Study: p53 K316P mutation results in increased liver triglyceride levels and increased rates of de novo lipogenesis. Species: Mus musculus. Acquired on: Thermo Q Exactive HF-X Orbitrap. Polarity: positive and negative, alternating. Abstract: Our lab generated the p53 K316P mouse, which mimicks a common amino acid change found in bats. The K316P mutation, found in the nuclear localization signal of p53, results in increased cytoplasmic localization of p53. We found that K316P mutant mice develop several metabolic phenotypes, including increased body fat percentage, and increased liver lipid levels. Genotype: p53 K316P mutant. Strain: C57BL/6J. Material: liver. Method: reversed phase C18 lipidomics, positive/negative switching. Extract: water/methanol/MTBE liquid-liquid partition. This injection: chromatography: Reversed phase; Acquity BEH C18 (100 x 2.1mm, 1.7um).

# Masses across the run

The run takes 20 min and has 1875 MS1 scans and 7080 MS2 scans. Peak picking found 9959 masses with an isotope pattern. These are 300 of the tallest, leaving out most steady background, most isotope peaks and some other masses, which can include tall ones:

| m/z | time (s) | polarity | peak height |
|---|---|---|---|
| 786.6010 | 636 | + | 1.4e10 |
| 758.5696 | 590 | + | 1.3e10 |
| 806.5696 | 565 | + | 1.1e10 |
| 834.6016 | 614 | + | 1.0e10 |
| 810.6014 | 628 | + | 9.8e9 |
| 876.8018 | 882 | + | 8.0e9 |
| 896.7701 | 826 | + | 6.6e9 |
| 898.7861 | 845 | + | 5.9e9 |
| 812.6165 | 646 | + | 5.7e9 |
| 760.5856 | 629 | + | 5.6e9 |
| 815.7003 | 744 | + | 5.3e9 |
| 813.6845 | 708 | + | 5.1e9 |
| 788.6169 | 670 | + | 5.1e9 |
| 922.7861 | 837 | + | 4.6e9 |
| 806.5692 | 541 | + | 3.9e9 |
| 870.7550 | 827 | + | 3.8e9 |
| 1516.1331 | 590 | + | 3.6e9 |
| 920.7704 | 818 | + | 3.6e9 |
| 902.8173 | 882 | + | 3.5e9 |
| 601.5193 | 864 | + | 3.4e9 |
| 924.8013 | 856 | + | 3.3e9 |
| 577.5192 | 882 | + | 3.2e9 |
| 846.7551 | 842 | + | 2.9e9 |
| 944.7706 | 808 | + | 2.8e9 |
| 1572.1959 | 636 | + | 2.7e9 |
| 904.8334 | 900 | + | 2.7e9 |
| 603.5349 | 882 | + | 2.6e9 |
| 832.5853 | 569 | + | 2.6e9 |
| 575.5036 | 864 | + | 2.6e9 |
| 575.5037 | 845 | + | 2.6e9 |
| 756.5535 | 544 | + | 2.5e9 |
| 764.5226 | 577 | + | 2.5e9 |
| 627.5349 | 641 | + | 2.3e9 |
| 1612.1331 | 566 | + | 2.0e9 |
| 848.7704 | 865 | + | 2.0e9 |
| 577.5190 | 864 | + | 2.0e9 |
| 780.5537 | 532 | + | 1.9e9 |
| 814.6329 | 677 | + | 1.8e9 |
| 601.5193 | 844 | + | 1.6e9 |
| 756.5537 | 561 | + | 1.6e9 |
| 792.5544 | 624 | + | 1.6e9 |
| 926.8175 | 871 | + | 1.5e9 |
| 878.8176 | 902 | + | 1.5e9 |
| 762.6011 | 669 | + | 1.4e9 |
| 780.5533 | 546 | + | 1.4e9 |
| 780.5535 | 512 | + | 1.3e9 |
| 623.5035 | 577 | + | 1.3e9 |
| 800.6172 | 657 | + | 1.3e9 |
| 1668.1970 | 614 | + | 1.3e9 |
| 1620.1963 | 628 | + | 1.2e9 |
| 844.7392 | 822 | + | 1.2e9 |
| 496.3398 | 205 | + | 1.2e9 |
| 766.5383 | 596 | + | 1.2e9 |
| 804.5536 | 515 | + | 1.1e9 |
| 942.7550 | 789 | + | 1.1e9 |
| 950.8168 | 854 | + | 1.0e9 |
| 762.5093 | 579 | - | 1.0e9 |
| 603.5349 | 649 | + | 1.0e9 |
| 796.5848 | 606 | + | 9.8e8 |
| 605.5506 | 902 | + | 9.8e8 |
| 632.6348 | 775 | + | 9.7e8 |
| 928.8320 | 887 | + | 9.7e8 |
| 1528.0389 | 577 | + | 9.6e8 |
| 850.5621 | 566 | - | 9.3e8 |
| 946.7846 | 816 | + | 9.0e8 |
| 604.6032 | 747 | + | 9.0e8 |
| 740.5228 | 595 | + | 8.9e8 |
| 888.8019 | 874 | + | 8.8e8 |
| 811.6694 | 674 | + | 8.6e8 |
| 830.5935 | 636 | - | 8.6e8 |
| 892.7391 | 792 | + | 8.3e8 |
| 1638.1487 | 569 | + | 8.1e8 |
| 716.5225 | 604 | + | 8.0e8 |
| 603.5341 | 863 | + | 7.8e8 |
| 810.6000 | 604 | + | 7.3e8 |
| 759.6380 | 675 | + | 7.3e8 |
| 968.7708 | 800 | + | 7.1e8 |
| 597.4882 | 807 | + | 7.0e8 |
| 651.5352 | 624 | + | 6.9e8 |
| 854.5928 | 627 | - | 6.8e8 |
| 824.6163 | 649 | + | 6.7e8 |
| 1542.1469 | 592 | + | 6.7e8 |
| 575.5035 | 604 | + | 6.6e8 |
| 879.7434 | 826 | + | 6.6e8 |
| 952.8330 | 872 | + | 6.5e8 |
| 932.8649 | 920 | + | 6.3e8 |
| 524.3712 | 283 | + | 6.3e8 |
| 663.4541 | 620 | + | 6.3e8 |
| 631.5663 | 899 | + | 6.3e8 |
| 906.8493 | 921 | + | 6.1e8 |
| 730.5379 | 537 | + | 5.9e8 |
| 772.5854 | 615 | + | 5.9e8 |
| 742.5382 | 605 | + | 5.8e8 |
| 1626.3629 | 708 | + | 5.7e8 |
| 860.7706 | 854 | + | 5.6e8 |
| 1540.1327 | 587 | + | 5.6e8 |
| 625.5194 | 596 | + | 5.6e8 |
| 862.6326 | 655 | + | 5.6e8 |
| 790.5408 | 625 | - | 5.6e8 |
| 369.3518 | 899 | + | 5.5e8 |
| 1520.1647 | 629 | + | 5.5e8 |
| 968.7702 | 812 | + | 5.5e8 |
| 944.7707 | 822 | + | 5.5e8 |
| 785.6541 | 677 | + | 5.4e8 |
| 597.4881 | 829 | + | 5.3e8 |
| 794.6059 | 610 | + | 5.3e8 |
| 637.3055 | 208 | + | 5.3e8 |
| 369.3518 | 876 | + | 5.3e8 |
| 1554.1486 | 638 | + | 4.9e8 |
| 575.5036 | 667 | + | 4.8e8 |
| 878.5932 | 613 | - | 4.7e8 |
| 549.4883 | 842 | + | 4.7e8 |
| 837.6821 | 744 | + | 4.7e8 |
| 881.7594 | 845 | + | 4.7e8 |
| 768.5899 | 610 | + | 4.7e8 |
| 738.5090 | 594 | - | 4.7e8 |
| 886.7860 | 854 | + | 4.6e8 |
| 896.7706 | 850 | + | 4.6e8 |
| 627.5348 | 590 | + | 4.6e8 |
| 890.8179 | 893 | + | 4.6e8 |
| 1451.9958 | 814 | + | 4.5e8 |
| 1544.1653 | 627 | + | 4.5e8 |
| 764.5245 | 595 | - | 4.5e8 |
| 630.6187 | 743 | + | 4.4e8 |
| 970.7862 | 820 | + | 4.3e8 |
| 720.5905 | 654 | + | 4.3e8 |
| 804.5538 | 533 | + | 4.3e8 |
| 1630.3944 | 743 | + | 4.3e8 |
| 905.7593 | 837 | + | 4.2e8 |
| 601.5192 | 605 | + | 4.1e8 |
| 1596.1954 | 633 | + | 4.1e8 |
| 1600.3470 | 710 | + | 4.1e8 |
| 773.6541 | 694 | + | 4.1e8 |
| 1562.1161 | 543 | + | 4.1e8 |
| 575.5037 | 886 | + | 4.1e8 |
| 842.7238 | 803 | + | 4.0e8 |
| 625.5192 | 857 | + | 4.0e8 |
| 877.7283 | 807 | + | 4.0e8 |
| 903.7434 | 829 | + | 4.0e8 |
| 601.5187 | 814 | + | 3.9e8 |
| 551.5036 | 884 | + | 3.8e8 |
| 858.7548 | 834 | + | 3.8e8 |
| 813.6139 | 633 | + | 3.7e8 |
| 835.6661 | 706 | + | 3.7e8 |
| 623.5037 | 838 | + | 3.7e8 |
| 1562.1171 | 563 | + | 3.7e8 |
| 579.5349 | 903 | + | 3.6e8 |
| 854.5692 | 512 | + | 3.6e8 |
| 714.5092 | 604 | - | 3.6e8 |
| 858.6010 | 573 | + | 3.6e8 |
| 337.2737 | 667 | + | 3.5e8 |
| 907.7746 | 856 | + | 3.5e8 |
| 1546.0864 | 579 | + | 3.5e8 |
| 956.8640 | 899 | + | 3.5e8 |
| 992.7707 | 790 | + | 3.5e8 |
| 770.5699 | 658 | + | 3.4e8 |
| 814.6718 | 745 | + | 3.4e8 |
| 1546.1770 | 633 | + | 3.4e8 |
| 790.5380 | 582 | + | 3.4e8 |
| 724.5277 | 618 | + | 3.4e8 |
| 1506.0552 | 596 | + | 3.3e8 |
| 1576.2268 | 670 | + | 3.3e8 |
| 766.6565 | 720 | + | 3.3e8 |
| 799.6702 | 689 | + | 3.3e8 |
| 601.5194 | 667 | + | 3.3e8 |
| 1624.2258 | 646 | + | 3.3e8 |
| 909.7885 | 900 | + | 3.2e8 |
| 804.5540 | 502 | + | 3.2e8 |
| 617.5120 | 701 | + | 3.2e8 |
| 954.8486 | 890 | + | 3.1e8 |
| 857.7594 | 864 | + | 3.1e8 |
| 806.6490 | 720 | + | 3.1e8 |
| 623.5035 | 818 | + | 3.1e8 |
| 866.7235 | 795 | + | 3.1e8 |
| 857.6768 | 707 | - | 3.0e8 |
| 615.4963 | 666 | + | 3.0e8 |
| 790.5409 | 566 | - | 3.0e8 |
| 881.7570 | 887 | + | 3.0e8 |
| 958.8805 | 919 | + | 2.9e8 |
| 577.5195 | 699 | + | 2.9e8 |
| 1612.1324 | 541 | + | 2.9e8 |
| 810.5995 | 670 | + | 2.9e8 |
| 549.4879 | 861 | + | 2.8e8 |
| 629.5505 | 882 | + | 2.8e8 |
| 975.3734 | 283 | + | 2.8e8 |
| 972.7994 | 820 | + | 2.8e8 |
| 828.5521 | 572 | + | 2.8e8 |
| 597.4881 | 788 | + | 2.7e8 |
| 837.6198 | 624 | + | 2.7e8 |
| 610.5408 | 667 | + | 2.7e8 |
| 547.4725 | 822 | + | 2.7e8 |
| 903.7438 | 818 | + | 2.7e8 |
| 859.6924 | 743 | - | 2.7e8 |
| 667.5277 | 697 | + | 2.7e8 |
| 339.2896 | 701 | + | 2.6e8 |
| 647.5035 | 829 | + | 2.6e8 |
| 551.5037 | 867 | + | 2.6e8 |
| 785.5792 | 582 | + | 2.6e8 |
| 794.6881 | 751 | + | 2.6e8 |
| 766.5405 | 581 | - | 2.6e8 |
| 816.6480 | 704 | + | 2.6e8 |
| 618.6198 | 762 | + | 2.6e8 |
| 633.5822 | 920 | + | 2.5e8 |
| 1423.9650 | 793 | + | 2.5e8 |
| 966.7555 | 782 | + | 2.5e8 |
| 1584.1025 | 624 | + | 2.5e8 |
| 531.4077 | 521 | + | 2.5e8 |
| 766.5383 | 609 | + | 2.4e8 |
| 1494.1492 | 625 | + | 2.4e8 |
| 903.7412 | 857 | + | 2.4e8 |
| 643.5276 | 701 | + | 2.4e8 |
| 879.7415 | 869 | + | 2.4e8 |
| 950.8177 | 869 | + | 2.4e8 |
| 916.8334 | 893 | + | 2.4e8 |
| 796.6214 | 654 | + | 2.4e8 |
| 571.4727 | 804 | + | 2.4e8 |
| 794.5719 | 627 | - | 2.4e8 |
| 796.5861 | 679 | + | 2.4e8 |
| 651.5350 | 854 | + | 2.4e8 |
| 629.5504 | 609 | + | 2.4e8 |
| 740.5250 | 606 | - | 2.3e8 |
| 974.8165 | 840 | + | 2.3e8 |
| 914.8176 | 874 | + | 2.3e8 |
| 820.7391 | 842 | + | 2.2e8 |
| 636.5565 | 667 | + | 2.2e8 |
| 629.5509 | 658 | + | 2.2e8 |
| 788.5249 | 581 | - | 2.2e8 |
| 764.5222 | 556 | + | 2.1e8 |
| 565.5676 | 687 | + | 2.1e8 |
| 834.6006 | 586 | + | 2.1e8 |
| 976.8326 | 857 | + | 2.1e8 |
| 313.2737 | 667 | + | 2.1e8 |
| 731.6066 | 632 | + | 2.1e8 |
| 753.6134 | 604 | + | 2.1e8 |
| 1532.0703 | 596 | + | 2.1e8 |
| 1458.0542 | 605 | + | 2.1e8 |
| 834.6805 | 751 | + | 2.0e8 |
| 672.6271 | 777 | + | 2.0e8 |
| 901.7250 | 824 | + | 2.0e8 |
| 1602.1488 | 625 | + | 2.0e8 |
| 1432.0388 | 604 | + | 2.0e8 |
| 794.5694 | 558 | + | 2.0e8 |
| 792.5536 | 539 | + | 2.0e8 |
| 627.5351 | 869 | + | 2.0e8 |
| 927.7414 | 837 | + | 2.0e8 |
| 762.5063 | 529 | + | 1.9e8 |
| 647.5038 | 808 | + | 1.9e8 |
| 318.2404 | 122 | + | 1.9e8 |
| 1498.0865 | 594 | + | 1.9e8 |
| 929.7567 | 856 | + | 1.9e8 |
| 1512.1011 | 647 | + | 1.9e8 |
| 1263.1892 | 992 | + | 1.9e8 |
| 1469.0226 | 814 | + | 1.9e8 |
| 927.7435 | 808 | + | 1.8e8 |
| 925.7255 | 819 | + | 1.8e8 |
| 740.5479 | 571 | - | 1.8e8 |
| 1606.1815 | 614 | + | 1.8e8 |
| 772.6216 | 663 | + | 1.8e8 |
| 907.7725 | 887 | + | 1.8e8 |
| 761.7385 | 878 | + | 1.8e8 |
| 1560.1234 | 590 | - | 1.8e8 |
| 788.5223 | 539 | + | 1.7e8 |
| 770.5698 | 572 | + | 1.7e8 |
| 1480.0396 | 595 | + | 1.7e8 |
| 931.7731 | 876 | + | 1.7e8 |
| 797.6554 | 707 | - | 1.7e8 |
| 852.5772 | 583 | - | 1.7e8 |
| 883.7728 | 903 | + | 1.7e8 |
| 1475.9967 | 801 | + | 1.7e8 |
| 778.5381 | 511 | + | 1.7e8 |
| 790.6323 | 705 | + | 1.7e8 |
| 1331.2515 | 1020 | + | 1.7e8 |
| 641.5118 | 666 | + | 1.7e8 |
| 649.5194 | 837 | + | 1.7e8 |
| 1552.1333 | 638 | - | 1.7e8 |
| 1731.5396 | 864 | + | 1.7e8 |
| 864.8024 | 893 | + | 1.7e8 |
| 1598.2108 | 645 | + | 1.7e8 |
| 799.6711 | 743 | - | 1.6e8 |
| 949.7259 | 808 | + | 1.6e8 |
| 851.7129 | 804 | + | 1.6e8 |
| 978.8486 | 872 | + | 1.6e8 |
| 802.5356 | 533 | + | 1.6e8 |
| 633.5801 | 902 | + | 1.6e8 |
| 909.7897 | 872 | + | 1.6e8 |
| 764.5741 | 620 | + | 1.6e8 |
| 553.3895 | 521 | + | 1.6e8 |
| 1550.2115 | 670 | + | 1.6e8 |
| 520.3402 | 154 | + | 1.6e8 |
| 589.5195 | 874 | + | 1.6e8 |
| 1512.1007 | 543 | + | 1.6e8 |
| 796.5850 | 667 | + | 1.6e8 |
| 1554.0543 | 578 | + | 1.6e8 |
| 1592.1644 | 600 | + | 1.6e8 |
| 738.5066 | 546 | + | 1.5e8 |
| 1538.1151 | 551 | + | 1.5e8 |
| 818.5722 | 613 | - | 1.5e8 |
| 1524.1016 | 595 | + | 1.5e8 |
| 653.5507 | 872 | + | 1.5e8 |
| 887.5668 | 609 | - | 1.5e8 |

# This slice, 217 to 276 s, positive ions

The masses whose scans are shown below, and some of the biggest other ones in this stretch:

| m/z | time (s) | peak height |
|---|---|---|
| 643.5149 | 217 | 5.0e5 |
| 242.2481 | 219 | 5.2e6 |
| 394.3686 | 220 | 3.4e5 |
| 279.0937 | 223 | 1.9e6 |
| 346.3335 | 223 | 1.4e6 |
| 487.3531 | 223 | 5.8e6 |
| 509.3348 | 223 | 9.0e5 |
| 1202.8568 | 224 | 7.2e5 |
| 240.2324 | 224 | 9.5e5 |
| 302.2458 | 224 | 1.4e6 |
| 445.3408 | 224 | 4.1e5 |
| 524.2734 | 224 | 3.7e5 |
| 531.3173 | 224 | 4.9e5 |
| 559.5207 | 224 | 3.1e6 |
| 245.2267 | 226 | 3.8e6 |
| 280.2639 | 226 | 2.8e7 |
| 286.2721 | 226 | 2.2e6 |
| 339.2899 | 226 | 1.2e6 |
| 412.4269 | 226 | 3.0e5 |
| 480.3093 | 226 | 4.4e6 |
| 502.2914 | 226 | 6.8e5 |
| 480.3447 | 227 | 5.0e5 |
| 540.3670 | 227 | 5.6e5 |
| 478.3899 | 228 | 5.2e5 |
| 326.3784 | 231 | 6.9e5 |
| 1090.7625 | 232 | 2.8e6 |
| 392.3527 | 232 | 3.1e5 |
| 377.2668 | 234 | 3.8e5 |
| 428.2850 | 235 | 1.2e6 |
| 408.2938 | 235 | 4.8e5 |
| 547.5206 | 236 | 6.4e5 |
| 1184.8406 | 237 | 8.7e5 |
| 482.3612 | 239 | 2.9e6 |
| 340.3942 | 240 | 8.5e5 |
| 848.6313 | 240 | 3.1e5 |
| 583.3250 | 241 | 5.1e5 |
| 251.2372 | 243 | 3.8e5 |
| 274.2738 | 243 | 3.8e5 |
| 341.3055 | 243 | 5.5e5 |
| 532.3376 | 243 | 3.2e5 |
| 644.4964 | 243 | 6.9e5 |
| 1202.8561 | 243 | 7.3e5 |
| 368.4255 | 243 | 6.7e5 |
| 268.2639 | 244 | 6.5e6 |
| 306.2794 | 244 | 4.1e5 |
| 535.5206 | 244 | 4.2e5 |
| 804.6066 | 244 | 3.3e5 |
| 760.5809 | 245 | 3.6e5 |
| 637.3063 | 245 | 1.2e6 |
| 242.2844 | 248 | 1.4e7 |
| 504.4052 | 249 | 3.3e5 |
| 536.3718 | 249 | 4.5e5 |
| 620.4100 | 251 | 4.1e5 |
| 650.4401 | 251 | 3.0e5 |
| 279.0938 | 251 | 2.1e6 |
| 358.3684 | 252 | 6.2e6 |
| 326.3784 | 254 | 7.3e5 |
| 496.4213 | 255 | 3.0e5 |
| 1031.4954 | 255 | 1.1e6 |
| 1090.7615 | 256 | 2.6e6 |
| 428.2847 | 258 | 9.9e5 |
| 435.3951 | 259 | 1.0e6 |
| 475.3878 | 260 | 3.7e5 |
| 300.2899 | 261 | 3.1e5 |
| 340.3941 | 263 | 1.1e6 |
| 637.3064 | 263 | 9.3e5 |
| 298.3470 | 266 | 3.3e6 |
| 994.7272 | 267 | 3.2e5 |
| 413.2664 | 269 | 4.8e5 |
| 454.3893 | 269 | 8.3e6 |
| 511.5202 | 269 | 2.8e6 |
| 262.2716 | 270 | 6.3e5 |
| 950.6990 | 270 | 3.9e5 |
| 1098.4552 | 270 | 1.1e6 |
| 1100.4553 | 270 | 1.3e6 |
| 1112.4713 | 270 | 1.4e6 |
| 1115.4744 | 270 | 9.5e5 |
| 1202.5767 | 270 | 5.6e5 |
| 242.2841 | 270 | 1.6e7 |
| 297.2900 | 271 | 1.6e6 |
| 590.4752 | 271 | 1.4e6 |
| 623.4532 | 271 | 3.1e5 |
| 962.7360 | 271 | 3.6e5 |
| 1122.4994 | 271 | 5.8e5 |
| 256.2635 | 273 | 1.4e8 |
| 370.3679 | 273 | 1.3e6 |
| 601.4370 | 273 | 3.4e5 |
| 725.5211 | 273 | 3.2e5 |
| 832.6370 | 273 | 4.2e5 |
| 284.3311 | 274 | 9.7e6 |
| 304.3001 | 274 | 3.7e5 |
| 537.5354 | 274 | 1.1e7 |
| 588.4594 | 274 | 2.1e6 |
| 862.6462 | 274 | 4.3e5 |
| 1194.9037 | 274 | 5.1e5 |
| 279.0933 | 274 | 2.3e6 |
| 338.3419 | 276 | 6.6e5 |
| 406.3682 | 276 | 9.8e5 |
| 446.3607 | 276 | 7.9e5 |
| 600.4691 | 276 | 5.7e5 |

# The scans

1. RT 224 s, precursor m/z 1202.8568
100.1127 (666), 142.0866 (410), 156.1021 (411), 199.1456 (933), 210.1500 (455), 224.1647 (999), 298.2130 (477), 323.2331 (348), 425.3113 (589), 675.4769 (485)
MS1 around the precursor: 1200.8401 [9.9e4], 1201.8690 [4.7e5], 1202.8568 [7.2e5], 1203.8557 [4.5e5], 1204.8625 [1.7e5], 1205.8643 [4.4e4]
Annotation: Low-mass fragments fit 100.1127 C6H14N+.

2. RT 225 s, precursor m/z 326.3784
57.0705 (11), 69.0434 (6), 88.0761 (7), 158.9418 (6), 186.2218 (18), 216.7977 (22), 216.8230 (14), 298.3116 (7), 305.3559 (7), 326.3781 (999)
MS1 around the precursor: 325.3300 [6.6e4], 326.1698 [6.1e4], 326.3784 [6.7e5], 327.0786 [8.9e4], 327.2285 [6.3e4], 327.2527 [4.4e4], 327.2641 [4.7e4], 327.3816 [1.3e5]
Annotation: Composition C22H48N+; not identified further.

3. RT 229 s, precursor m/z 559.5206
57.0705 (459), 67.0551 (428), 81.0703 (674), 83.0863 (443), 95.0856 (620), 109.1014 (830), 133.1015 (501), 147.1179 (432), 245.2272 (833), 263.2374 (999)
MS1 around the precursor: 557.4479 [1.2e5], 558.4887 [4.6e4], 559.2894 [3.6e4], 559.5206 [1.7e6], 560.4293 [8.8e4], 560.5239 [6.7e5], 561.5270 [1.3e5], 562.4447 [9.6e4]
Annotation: Best ion formula, uncertain: C36H67N2O2+.
Annotated peaks: 57.0705 C4H9+; 67.0551 C5H7+; 81.0703 C6H9+; 83.0863 C6H11+; 95.0856 C7H11+; 109.1014 C8H13+; 133.1015 C10H13+; 147.1179 C11H15+; 245.2272 C18H29+; 263.2374 C18H31O+

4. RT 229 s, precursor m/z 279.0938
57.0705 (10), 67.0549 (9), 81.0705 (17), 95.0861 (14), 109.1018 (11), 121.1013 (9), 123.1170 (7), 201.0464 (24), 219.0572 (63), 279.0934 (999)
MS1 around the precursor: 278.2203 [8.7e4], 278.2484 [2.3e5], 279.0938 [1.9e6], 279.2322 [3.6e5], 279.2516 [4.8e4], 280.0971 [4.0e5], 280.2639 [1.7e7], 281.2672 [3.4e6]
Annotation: Composition C18H16OP+; not identified further.

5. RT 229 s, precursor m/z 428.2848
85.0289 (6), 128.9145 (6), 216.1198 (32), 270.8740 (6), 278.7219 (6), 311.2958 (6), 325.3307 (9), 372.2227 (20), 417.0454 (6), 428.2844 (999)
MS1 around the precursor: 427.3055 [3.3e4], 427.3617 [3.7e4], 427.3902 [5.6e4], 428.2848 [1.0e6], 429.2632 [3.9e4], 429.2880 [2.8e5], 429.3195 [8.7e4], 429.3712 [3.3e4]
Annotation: Precursor loses C4H8 to 372.2227. Low-mass fragments fit 85.0289 C4H5O2+.

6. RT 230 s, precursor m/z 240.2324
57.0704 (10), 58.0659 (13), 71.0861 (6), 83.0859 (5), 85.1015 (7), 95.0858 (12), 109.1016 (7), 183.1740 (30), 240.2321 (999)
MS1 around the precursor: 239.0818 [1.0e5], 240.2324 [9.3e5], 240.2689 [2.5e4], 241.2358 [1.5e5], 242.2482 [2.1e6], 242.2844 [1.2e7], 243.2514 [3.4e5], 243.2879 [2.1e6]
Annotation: Composition C15H30NO+; not identified further.
Ranked candidates: Lauric isopropanolamide, CCCCCCCCCCCC(=O)NCC(C)O as [M+H-H2O]+, p=0.15; N-cyclopropyldodecanamide, CCCCCCCCCCCC(=O)NC1CC1 as [M+H]+, p=0.04; N-(3-hydroxypropyl)dodecanamide, CCCCCCCCCCCC(=O)NCCCO as [M+H-H2O]+, p=0.04; something else, p=0.77
Annotated peaks: 57.0704 C4H9+ (C11H21NO lost); 58.0659 C3H8N+ (C12H22O lost); 71.0861 C5H11+ (C10H19NO lost); 83.0859 C6H11+ (C9H19NO lost); 85.1015 C6H13+ (C9H17NO lost); 95.0858 C7H11+ (C8H19NO lost); 109.1016 C8H13+ (C7H17NO lost); 240.2321 C15H30NO+ (precursor)

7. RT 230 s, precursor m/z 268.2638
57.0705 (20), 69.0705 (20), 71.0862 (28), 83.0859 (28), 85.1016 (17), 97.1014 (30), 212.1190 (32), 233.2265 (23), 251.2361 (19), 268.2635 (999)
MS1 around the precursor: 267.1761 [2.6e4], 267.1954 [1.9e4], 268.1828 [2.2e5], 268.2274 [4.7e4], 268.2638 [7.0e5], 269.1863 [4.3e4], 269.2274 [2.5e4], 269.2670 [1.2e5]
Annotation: Composition C17H34NO+; not identified further.
Annotated peaks: 57.0705 C4H9+; 69.0705 C5H9+ (C12H25NO lost); 71.0862 C5H11+ (C12H23NO lost); 83.0859 C6H11+ (C11H23NO lost); 85.1016 C6H13+ (C11H21NO lost); 97.1014 C7H13+ (C10H21NO lost); 233.2265 C17H29+ (H2O + NH3 lost); 268.2635 C17H34NO+ (precursor)

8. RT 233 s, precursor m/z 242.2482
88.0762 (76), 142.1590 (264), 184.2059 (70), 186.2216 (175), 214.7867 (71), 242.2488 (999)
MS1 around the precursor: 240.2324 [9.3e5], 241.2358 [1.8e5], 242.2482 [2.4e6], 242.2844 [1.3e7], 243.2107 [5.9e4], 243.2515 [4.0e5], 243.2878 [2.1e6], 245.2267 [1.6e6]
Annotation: Ion C15H32NO+, likely [M+H]+ of C15H31NO; structure open. The spectrum may be mixed.
Annotated peaks: 88.0762 C4H10NO+ (C11H22 lost); 142.1590 C9H20N+ (C6H12O lost); 184.2059 C12H26N+ (C3H6O lost); 186.2216 C12H28N+ (C3H4O lost); 242.2488 C15H32NO+ (precursor)

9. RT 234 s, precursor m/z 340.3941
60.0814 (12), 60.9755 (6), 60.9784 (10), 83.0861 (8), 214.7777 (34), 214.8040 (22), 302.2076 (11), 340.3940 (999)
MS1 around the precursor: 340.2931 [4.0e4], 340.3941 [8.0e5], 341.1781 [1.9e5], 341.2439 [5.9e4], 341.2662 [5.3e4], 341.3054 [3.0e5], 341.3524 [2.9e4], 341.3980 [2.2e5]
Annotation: Composition C23H50N+; not identified further. A better scan would help confirm this.

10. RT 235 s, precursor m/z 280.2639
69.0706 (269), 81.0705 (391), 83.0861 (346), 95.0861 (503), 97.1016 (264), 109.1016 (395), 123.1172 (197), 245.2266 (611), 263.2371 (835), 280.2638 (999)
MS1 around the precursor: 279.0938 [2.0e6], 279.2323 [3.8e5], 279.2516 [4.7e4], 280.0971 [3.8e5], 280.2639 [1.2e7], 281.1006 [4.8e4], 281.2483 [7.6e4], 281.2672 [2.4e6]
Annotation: Ion C18H34NO+, likely [M+H]+ of C18H33NO; structure open.
Annotated peaks: 69.0706 C5H9+; 81.0705 C6H9+ (C12H25NO lost); 83.0861 C6H11+ (C12H23NO lost); 95.0861 C7H11+ (C11H23NO lost); 97.1016 C7H13+ (C11H21NO lost); 109.1016 C8H13+ (C10H21NO lost); 123.1172 C9H15+ (C9H19NO lost); 245.2266 C18H29+ (H2O + NH3 lost); 263.2371 C18H31O+ (NH3 lost); 280.2638 C18H34NO+ (precursor)

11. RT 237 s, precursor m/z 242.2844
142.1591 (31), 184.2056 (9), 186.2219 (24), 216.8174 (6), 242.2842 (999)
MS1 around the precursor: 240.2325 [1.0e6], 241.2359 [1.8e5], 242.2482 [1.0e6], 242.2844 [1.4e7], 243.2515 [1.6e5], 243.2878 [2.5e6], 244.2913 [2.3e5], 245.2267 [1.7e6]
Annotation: [M]+ of C16H36N; probably Tetrabutylammonium, CCCC[N+](CCCC)(CCCC)CCCC or a near isomer. Class: Organonitrogen compounds.
Ranked candidates for C16H36N [M]+: Tetrabutylammonium, CCCC[N+](CCCC)(CCCC)CCCC, p=0.48; something else, p=0.52
Annotated peaks: 142.1591 C9H20N+ (C7H16 lost); 186.2219 C12H28N+ (C4H8 lost); 242.2842 C16H36N+ (precursor)

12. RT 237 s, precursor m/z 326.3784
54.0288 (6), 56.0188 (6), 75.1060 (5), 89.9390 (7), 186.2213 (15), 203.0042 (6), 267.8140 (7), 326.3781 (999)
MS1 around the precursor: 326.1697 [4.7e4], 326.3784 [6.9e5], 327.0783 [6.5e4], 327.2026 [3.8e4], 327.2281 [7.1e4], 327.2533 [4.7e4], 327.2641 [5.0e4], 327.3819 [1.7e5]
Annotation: Best ion formula, uncertain: C22H48N+.

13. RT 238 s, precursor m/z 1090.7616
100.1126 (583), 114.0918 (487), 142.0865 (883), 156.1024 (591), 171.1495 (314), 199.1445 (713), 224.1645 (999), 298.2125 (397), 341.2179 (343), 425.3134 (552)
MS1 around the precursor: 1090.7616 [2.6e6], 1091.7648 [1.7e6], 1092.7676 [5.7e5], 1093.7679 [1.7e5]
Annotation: Ion C55H100N11O11+, likely [M+H]+ of C55H99N11O11; structure open.
Ranked candidates for C55H99N11O11 [M+H]+: CCC1NC(=O)CN(C)C(=O)C(C(C)C)N(C)C(=O)C(CC(C)C)N(C)C(=O)C(CC(C)C)N(C)C(=O)C(C)NC(=O)C(C)NC(=O)C(CC(C)C)N(C)C(=O)C(C(C)C)NC(=O)C(CC(C)C)N(C)C(=O)CN(C)C1=O, p=0.17; something else, p=0.83
Annotated peaks: 100.1126 C6H14N+; 114.0918 C6H12NO+; 142.0865 C7H12NO2+; 156.1024 C8H14NO2+; 171.1495 C9H19N2O+; 199.1445 C10H19N2O2+; 224.1645 C13H22NO2+

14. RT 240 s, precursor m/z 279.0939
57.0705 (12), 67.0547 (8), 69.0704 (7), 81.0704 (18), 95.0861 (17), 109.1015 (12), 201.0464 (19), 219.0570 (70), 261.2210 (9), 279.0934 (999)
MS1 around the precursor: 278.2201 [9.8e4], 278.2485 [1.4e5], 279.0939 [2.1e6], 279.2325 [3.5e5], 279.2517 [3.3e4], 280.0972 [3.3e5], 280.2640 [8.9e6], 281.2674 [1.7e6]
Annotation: Composition C18H16OP+; not identified further.

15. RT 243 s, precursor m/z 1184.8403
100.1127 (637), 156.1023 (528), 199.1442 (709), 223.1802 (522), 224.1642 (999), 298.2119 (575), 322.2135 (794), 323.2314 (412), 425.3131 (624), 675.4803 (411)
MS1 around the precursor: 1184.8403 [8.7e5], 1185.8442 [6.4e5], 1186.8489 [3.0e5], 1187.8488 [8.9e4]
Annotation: [M+H]+ of C62H109N11O11; a weak lead is CC=CCC(C)C=C1C(=O)NC(CC)C(=O)N(C)CC(=O)N(C)C(CC(C)C)C(=O)NC(C(C)C)C(=O)N(C)C(CC(C)C)C(=O)NC(C)C(=O)NC(C)C(=O)N(C)C(CC(C)C)C(=O)N(C)C(CC(C)C)C(=O)N(C)C(C(C)C)C(=O)N1C or something close to it.
Ranked candidates: CC=CCC(C)C=C1C(=O)NC(CC)C(=O)N(C)CC(=O)N(C)C(CC(C)C)C(=O)NC(C(C)C)C(=O)N(C)C(CC(C)C)C(=O)NC(C)C(=O)NC(C)C(=O)N(C)C(CC(C)C)C(=O)N(C)C(CC(C)C)C(=O)N(C)C(C(C)C)C(=O)N1C as [M+H]+, p=0.21; CC=CCC(C)C1CC(C)C2C(=O)N(C)C1C(=O)NC(CC)C(=O)N(C)CC(=O)N(C)C(CC(C)C)C(=O)NC(C(C)C)C(=O)N(C)C(CC(C)C)C(=O)NC(C)C(=O)NC(C)C(=O)N(C)C(CC(C)C)C(=O)N(C)C(CC(C)C)C(=O)N2C as [M+H]+, p=0.05; Isocyclosporin A, CC=CCC(C)C1OC(=O)C(C(C)C)N(C)C(=O)C(CC(C)C)N(C)C(=O)C(CC(C)C)N(C)C(=O)C(C)NC(=O)C(C)NC(=O)C(CC(C)C)N(C)C(=O)C(C(C)C)NC(=O)C(CC(C)C)N(C)C(=O)CN(C)C(=O)C(CC)NC(=O)C1NC as [M+H-H2O]+, p=0.03; something else, p=0.71
Annotated peaks: 100.1127 C6H14N+; 156.1023 C8H14NO2+; 199.1442 C10H19N2O2+; 223.1802 C11H21N5+•; 224.1642 C11H20N4O+•; 298.2119 C11H24N9O+; 322.2135 C17H28N3O3+

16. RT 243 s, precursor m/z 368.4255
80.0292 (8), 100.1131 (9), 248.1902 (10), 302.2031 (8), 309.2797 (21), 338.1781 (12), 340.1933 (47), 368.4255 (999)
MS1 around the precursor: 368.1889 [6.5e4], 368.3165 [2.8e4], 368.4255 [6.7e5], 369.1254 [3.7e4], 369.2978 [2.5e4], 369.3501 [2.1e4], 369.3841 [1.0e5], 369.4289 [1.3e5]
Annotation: Best ion formula, uncertain: C25H54N+.

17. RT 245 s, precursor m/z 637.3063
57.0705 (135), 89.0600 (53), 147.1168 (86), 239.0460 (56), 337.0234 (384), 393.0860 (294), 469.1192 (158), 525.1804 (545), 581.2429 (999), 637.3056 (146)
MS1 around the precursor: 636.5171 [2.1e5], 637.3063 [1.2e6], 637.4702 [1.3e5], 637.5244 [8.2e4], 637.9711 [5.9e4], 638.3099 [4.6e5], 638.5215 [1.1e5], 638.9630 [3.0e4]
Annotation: [M+H]+ of C33H50O8P2; best candidate, uncertain: CC(C)(C)c1ccc(OP2(=O)OCC3(CO2)COP(=O)(Oc2ccc(C(C)(C)C)cc2C(C)(C)C)OC3)c(C(C)(C)C)c1. Class: Organic phosphoric acids and derivatives.
Ranked candidates for C33H50O8P2 [M+H]+: CC(C)(C)c1ccc(OP2(=O)OCC3(CO2)COP(=O)(Oc2ccc(C(C)(C)C)cc2C(C)(C)C)OC3)c(C(C)(C)C)c1, p=0.65; something else, p=0.35
Annotated peaks: 57.0705 C4H9+; 147.1168 C11H15+; 239.0460 C4H17O7P2+; 337.0234 C11H15O8P2+; 393.0860 C15H23O8P2+; 469.1192 C21H27O8P2+ (C12H24 lost); 525.1804 C25H35O8P2+ (C8H16 lost); 581.2429 C29H43O8P2+ (C4H8 lost); 637.3056 C33H51O8P2+ (precursor)

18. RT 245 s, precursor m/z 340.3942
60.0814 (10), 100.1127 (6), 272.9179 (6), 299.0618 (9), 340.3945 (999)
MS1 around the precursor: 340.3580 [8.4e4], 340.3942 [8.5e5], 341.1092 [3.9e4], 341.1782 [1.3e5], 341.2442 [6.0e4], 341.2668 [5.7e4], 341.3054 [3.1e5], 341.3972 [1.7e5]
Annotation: Best ion formula, uncertain: C23H50N+.
Annotated peaks: 60.0814 C3H10N+; 100.1127 C6H14N+; 340.3945 C23H50N+ (precursor)

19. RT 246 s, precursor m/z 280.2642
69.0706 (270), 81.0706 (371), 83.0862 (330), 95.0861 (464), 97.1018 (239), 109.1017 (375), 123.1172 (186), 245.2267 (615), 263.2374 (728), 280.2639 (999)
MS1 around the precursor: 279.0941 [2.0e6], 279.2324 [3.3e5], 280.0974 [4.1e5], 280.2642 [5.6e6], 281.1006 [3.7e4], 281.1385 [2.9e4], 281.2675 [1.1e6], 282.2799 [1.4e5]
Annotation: A weak lead: FA 18:2 amide, C18H33NO, [M+H]+.
Annotated peaks: 69.0706 C5H9+; 81.0706 C6H9+ (C12H25NO lost); 83.0862 C6H11+ (C12H23NO lost); 95.0861 C7H11+ (C11H23NO lost); 97.1018 C7H13+ (C11H21NO lost); 109.1017 C8H13+ (C10H21NO lost); 123.1172 C9H15+ (C9H19NO lost); 245.2267 C18H29+ (H2O + NH3 lost); 263.2374 C18H31O+ (NH3 lost); 280.2639 C18H34NO+ (precursor)

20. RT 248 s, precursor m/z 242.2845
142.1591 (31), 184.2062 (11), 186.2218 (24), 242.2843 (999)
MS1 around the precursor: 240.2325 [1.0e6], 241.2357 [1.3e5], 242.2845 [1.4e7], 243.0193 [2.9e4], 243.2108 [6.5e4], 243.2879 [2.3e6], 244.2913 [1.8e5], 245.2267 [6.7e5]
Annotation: [M]+ of C16H36N; probably Tetrabutylammonium, CCCC[N+](CCCC)(CCCC)CCCC or a near isomer. Class: Organonitrogen compounds.
Ranked candidates for C16H36N [M]+: Tetrabutylammonium, CCCC[N+](CCCC)(CCCC)CCCC, p=0.48; something else, p=0.52
Annotated peaks: 142.1591 C9H20N+ (C7H16 lost); 184.2062 C12H26N+ (C4H10 lost); 186.2218 C12H28N+ (C4H8 lost); 242.2843 C16H36N+ (precursor)

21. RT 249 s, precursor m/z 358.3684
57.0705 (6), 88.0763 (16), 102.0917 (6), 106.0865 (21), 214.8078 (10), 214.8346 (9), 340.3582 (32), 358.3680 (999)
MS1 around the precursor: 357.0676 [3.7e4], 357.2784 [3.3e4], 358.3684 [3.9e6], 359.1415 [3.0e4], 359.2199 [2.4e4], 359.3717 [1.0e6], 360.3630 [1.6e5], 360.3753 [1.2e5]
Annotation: Composition C22H48NO2+; not identified further.
Annotated peaks: 57.0705 C4H9+; 340.3582 C22H46NO+ (H2O lost); 358.3680 C22H48NO2+ (precursor)

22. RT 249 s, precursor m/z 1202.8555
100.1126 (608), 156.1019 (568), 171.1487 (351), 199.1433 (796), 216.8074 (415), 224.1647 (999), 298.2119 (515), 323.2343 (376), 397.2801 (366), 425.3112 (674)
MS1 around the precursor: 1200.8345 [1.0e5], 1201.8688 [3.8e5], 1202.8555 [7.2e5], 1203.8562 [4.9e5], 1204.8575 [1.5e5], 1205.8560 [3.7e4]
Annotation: Ion C62H112N11O12+, likely [M+H]+ of C62H111N11O12; structure open. Class: Peptidomimetics. A better scan would help confirm this.
Annotated peaks: 100.1126 C6H14N+; 156.1019 C8H14NO2+; 224.1647 C13H22NO2+; 298.2119 C11H24N9O+; 323.2343 C18H31N2O3+

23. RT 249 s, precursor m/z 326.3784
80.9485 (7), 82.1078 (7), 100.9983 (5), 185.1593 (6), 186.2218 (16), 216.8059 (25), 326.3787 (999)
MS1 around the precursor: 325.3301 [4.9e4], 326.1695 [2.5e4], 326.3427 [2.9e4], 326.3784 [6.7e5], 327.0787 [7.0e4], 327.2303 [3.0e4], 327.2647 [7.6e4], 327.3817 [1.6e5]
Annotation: Best ion formula, uncertain: C22H48N+.

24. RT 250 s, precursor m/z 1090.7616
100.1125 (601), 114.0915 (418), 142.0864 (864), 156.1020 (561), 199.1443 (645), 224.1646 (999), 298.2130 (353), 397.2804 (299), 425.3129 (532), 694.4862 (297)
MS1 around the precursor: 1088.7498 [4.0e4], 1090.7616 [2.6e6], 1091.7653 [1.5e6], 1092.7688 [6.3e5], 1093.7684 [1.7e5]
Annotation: Ion C55H100N11O11+, likely [M+H]+ of C55H99N11O11; structure open.
Ranked candidates for C55H99N11O11 [M+H]+: CCC1NC(=O)CN(C)C(=O)C(C(C)C)N(C)C(=O)C(CC(C)C)N(C)C(=O)C(CC(C)C)N(C)C(=O)C(C)NC(=O)C(C)NC(=O)C(CC(C)C)N(C)C(=O)C(C(C)C)NC(=O)C(CC(C)C)N(C)C(=O)CN(C)C1=O, p=0.17; something else, p=0.83
Annotated peaks: 100.1125 C6H14N+; 114.0915 C6H12NO+; 142.0864 C7H12NO2+; 156.1020 C8H14NO2+; 199.1443 C10H19N2O2+; 224.1646 C13H22NO2+; 298.2130 C15H28N3O3+

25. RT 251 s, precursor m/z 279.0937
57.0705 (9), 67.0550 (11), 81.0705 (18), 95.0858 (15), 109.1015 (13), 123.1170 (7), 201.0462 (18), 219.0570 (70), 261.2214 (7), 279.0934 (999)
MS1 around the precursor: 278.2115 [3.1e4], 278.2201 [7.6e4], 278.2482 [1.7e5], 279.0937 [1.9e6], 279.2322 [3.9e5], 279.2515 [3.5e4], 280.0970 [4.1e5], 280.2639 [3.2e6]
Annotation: Composition C18H16OP+; not identified further.

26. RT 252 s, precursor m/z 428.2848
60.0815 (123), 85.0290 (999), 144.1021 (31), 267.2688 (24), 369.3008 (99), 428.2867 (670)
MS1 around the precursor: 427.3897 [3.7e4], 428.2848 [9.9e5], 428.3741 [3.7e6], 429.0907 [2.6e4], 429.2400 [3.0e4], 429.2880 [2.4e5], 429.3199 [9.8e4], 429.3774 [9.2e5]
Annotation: Low-mass fragments fit 85.0290 C4H5O2+, 60.0815 C3H10N+. Commonly read as 85.0290 (the acylcarnitine marker), though other structures fit. Ranked ion formulas (unconfirmed): C19H42NO9+ 0.46; C23H42NO4S+ 0.11. The spectrum may be mixed.

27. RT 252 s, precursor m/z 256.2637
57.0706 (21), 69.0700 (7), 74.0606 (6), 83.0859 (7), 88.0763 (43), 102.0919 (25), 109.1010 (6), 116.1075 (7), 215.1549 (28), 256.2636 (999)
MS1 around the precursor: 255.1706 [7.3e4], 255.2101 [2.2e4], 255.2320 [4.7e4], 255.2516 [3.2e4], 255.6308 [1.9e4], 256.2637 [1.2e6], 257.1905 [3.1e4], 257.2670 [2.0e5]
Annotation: [M+H]+ of C16H33NO; probably Palmitamide, CCCCCCCCCCCCCCCC(N)=O or a near isomer. Class: Fatty Acyls.
Annotated peaks: 57.0706 C4H9+ (C12H25NO lost); 69.0700 C5H9+ (C11H25NO lost); 74.0606 C3H8NO+ (C13H26 lost); 83.0859 C6H11+ (C10H23NO lost); 88.0763 C4H10NO+ (C12H24 lost); 102.0919 C5H12NO+ (C11H22 lost); 109.1010 C8H13+; 116.1075 C6H14NO+ (C10H20 lost); 256.2636 C16H34NO+ (precursor)

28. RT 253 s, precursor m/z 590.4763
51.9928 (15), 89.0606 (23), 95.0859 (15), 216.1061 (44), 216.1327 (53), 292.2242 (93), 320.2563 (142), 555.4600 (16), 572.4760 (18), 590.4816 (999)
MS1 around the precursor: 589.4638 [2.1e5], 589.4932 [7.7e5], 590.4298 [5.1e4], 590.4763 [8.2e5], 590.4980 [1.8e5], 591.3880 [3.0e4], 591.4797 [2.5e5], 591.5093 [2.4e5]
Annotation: Low-mass fragments fit 95.0859 C7H11+, 89.0606 C4H9O2+. Commonly read as 89.0606 (polyethylene glycol unit), though other structures fit.

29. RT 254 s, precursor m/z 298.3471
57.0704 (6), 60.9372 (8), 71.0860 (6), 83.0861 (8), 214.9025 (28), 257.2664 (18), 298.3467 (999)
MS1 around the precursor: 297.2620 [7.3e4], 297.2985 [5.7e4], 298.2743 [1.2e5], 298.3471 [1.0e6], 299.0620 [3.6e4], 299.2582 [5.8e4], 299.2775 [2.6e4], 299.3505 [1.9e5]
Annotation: Best ion formula, uncertain: C20H44N+.

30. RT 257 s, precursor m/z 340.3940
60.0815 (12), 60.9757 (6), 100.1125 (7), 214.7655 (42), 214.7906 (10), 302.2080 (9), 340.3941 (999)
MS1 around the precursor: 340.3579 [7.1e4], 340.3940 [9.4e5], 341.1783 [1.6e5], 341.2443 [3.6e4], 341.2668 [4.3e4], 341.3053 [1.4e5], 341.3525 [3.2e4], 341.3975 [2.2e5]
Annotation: Best ion formula, uncertain: C23H50N+. A better scan would help confirm this.

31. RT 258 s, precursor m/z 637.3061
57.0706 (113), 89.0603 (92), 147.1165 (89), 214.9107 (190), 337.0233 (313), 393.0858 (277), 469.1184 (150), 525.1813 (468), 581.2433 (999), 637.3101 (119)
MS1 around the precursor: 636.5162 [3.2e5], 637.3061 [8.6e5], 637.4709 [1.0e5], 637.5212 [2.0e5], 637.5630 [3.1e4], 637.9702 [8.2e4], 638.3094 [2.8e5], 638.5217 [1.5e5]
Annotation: [M+H]+ of C33H50O8P2; best candidate, uncertain: CC(C)(C)c1ccc(OP2(=O)OCC3(CO2)COP(=O)(Oc2ccc(C(C)(C)C)cc2C(C)(C)C)OC3)c(C(C)(C)C)c1.
Ranked candidates for C33H50O8P2 [M+H]+: CC(C)(C)c1ccc(OP2(=O)OCC3(CO2)COP(=O)(Oc2ccc(C(C)(C)C)cc2C(C)(C)C)OC3)c(C(C)(C)C)c1, p=0.64; something else, p=0.36
Annotated peaks: 57.0706 C4H9+; 147.1165 C11H15+; 337.0233 C11H15O8P2+; 469.1184 C21H27O8P2+ (C12H24 lost); 525.1813 C25H35O8P2+ (C8H16 lost); 581.2433 C29H43O8P2+ (C4H8 lost); 637.3101 C33H51O8P2+ (precursor)

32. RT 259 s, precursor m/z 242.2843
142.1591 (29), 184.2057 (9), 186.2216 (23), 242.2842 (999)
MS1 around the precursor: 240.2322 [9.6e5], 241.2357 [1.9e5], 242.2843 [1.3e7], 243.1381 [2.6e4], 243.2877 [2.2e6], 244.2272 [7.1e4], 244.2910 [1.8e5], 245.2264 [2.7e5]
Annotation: [M]+ of C16H36N; probably Tetrabutylammonium, CCCC[N+](CCCC)(CCCC)CCCC or a near isomer. Class: Organonitrogen compounds.
Ranked candidates for C16H36N [M]+: Tetrabutylammonium, CCCC[N+](CCCC)(CCCC)CCCC, p=0.48; something else, p=0.52
Annotated peaks: 142.1591 C9H20N+ (C7H16 lost); 184.2057 C12H26N+ (C4H10 lost); 186.2216 C12H28N+ (C4H8 lost); 242.2842 C16H36N+ (precursor)

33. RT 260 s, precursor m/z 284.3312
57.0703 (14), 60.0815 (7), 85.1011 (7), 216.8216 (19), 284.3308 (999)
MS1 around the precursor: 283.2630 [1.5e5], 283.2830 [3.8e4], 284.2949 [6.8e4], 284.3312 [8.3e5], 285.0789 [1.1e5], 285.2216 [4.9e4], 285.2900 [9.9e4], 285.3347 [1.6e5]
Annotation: Composition C19H42N+; not identified further. Class: Organonitrogen compounds.
Annotated peaks: 57.0703 C4H9+; 60.0815 C3H10N+; 85.1011 C6H13+ (C13H29N lost); 284.3308 C19H42N+ (precursor)

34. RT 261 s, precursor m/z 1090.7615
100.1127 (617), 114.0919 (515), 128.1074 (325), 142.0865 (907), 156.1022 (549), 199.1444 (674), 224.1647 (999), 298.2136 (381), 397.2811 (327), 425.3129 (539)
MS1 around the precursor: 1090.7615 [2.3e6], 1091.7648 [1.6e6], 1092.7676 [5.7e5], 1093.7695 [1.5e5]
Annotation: Ion C55H100N11O11+, likely [M+H]+ of C55H99N11O11; structure open.
Ranked candidates for C55H99N11O11 [M+H]+: CCC1NC(=O)CN(C)C(=O)C(C(C)C)N(C)C(=O)C(CC(C)C)N(C)C(=O)C(CC(C)C)N(C)C(=O)C(C)NC(=O)C(C)NC(=O)C(CC(C)C)N(C)C(=O)C(C(C)C)NC(=O)C(CC(C)C)N(C)C(=O)CN(C)C1=O, p=0.17; something else, p=0.83
Annotated peaks: 100.1127 C6H14N+; 114.0919 C6H12NO+; 128.1074 C7H14NO+; 142.0865 C7H12NO2+; 156.1022 C8H14NO2+; 199.1444 C10H19N2O2+; 224.1647 C13H22NO2+; 298.2136 C15H28N3O3+

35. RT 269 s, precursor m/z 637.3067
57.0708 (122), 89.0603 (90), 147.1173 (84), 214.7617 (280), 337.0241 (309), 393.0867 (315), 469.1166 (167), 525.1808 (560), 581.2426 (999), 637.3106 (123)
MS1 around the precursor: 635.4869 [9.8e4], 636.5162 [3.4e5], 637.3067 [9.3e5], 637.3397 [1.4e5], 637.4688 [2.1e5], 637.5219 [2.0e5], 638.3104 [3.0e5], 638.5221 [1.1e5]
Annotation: [M+H]+ of C33H50O8P2; best candidate, uncertain: CC(C)(C)c1ccc(OP2(=O)OCC3(CO2)COP(=O)(Oc2ccc(C(C)(C)C)cc2C(C)(C)C)OC3)c(C(C)(C)C)c1.
Ranked candidates for C33H50O8P2 [M+H]+: CC(C)(C)c1ccc(OP2(=O)OCC3(CO2)COP(=O)(Oc2ccc(C(C)(C)C)cc2C(C)(C)C)OC3)c(C(C)(C)C)c1, p=0.62; something else, p=0.38
Annotated peaks: 57.0708 C4H9+; 147.1173 C11H15+; 337.0241 C11H15O8P2+; 393.0867 C15H23O8P2+; 525.1808 C25H35O8P2+ (C8H16 lost); 581.2426 C29H43O8P2+ (C4H8 lost); 637.3106 C33H51O8P2+ (precursor)

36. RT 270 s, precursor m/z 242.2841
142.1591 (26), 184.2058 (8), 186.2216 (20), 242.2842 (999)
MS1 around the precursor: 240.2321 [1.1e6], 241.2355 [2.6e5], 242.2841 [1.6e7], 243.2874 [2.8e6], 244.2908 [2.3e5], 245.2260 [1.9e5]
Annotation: [M]+ of C16H36N; probably Tetrabutylammonium, CCCC[N+](CCCC)(CCCC)CCCC or a near isomer. Class: Organonitrogen compounds.
Ranked candidates for C16H36N [M]+: Tetrabutylammonium, CCCC[N+](CCCC)(CCCC)CCCC, p=0.48; something else, p=0.52
Annotated peaks: 142.1591 C9H20N+ (C7H16 lost); 184.2058 C12H26N+ (C4H10 lost); 186.2216 C12H28N+ (C4H8 lost); 242.2842 C16H36N+ (precursor)

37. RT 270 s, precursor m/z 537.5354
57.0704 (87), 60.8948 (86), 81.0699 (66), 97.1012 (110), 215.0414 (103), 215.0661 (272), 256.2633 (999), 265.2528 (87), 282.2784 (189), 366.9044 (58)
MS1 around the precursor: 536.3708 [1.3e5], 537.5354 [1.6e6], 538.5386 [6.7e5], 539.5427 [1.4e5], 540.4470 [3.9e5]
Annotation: Ion C34H69N2O2+, likely [M+H]+ of C34H68N2O2; structure open. Class: Fatty Acyls.
Ranked candidates for C34H68N2O2 [M+H]+: N-[1-(hexadecanoylamino)ethyl]hexadecanamide, CCCCCCCCCCCCCCCC(=O)NC(C)NC(=O)CCCCCCCCCCCCCCC, p=0.16; something else, p=0.84
Annotated peaks: 57.0704 C4H9+; 81.0699 C6H9+; 97.1012 C7H13+; 256.2633 C16H34NO+; 265.2528 C18H33O+

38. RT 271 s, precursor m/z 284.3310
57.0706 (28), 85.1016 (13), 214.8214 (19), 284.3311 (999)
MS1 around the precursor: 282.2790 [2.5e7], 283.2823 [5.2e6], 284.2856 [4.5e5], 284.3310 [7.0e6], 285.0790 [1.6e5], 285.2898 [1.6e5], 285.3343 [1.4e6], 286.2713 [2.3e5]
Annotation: Composition C19H42N+; not identified further. Class: Organonitrogen compounds.
Annotated peaks: 57.0706 C4H9+; 85.1016 C6H13+ (C13H29N lost); 284.3311 C19H42N+ (precursor)

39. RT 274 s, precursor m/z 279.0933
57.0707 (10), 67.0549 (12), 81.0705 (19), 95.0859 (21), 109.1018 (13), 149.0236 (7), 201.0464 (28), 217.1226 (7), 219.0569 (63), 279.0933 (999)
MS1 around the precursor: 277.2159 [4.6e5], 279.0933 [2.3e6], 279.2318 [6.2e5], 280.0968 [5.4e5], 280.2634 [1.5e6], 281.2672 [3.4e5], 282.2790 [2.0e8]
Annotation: Composition C18H16OP+; not identified further.

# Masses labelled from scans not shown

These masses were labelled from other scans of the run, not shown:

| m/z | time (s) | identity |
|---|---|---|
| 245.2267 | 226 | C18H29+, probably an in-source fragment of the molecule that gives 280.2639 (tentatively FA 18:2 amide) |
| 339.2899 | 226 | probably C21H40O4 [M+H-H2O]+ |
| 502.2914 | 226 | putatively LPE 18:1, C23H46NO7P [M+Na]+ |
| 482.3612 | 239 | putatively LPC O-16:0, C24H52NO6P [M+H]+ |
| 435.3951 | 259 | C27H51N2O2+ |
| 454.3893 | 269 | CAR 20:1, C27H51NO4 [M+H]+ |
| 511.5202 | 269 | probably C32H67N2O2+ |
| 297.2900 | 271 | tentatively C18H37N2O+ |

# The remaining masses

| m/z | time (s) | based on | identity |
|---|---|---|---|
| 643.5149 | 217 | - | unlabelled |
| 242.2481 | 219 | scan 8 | probably C15H31NO [M+H]+ (the spectrum may be mixed) |
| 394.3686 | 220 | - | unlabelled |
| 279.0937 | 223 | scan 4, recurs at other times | probably C18H16OP+ (perhaps background, or a peak's tail) |
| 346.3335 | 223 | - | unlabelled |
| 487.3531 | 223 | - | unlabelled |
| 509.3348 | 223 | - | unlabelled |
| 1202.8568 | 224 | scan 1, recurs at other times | unlabelled (perhaps background, or a peak's tail) |
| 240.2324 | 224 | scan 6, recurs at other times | C15H30NO+ (perhaps background, or a peak's tail) |
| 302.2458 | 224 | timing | probably [M+Na]+ of the molecule that gives 280.2639 (tentatively FA 18:2 amide) |
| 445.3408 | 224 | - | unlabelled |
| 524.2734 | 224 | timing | probably [M+2Na-H]+ of the molecule that gives 502.2914 (putatively LPE 18:1) |
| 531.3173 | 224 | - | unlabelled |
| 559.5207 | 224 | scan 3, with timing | probably [2M+H]+ of the molecule that gives 280.2639 (tentatively FA 18:2 amide) |
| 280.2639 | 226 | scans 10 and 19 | tentatively FA 18:2 amide, C18H33NO [M+H]+ |
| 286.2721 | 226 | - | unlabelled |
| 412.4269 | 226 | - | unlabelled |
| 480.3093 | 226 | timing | probably [M+H]+ of the molecule that gives 502.2914 (putatively LPE 18:1) |
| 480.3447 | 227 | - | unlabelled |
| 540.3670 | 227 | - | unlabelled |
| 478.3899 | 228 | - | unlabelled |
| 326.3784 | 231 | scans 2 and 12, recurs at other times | probably C22H48N+ (perhaps background, or a peak's tail) |
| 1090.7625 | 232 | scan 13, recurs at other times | probably C55H99N11O11 [M+H]+ (perhaps background, or a peak's tail) |
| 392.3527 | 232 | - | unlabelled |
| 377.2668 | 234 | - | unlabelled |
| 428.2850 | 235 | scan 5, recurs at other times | unlabelled (perhaps background, or a peak's tail) |
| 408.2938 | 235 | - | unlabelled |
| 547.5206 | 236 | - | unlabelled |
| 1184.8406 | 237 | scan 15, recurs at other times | tentatively CC=CCC(C)C=C1C(=O)NC(CC)C(=O)N(C)CC(=O)N(C)C(CC(C)C)C(=O)NC(C(C)C)C(=O)N(C)C(CC(C)C)C(=O)NC(C)C(=O)NC(C)C(=O)N(C)C(CC(C)C)C(=O)N(C)C(CC(C)C)C(=O)N(C)C(C(C)C)C(=O)N1C or an isomer, C62H109N11O11 [M+H]+ (perhaps background, or a peak's tail) |
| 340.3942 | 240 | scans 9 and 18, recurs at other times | probably C23H50N+ (perhaps background, or a peak's tail) |
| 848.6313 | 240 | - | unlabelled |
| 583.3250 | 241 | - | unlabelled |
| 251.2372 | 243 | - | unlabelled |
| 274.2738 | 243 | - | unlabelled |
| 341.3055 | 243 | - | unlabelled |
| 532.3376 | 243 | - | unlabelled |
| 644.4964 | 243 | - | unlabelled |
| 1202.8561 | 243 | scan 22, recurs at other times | probably C62H111N11O12 [M+H]+ (perhaps background, or a peak's tail) |
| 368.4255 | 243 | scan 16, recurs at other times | tentatively C25H54N+ (perhaps background, or a peak's tail) |
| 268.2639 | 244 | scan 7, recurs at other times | C17H34NO+ (perhaps background, or a peak's tail) |
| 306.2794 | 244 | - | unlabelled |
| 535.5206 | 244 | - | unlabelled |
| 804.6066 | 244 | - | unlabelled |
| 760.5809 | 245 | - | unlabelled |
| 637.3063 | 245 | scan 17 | tentatively CC(C)(C)c1ccc(OP2(=O)OCC3(CO2)COP(=O)(Oc2ccc(C(C)(C)C)cc2C(C)(C)C)OC3)c(C(C)(C)C)c1, C33H50O8P2 [M+H]+, usually a lab contaminant |
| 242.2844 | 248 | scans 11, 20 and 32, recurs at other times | likely Tetrabutylammonium or an isomer, C16H36N [M]+, usually a lab contaminant (perhaps background, or a peak's tail) |
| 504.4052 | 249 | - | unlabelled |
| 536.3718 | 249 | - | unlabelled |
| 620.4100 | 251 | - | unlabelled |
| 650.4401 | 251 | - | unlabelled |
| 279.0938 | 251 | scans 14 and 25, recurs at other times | probably C18H16OP+ (perhaps background, or a peak's tail) |
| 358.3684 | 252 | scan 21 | C22H48NO2+ |
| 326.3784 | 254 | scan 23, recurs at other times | tentatively C22H48N+ (perhaps background, or a peak's tail) |
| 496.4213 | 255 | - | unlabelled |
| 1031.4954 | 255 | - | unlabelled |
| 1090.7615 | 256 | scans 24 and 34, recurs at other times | probably C55H99N11O11 [M+H]+ (perhaps background, or a peak's tail) |
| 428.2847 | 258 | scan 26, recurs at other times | unlabelled (perhaps background, or a peak's tail) |
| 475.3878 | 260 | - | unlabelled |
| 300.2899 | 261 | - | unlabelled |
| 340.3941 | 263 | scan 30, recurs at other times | tentatively C23H50N+ (perhaps background, or a peak's tail) |
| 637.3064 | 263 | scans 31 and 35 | tentatively CC(C)(C)c1ccc(OP2(=O)OCC3(CO2)COP(=O)(Oc2ccc(C(C)(C)C)cc2C(C)(C)C)OC3)c(C(C)(C)C)c1, C33H50O8P2 [M+H]+, usually a lab contaminant |
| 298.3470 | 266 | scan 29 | tentatively C20H44N+ |
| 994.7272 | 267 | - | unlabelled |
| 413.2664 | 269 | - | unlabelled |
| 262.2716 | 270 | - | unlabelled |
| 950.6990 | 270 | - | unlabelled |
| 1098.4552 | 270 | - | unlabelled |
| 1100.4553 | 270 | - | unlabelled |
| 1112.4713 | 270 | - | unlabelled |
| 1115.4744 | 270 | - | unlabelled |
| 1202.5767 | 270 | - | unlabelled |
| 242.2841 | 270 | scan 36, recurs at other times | likely Tetrabutylammonium or an isomer, C16H36N [M]+, usually a lab contaminant (perhaps background, or a peak's tail) |
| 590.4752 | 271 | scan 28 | unlabelled |
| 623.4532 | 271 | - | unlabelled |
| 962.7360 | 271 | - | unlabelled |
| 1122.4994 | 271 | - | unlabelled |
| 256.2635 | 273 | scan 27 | likely Palmitamide or an isomer, C16H33NO [M+H]+, usually a lab contaminant |
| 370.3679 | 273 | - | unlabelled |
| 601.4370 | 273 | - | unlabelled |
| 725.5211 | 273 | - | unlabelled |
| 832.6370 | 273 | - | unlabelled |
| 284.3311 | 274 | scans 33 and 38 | C19H42N+ |
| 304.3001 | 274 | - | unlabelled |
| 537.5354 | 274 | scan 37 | probably C34H68N2O2 [M+H]+ |
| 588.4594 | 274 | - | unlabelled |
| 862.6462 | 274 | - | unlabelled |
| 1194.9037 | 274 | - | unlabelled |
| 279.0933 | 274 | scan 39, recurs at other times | probably C18H16OP+ (perhaps background, or a peak's tail) |
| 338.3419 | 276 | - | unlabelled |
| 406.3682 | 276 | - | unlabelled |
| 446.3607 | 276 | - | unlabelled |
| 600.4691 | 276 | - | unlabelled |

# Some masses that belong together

- At 226 s, 3 masses probably come from one molecule, putatively LPE 18:1 (C23H46NO7P): 502.2914 [M+Na]+, 480.3093 [M+H]+ and 524.2734 [M+2Na-H]+.
- At 226 s, 4 masses probably come from one molecule, tentatively FA 18:2 amide (C18H33NO): 280.2639 [M+H]+, 302.2458 [M+Na]+, 559.5207 [2M+H]+ and 245.2267 fragment.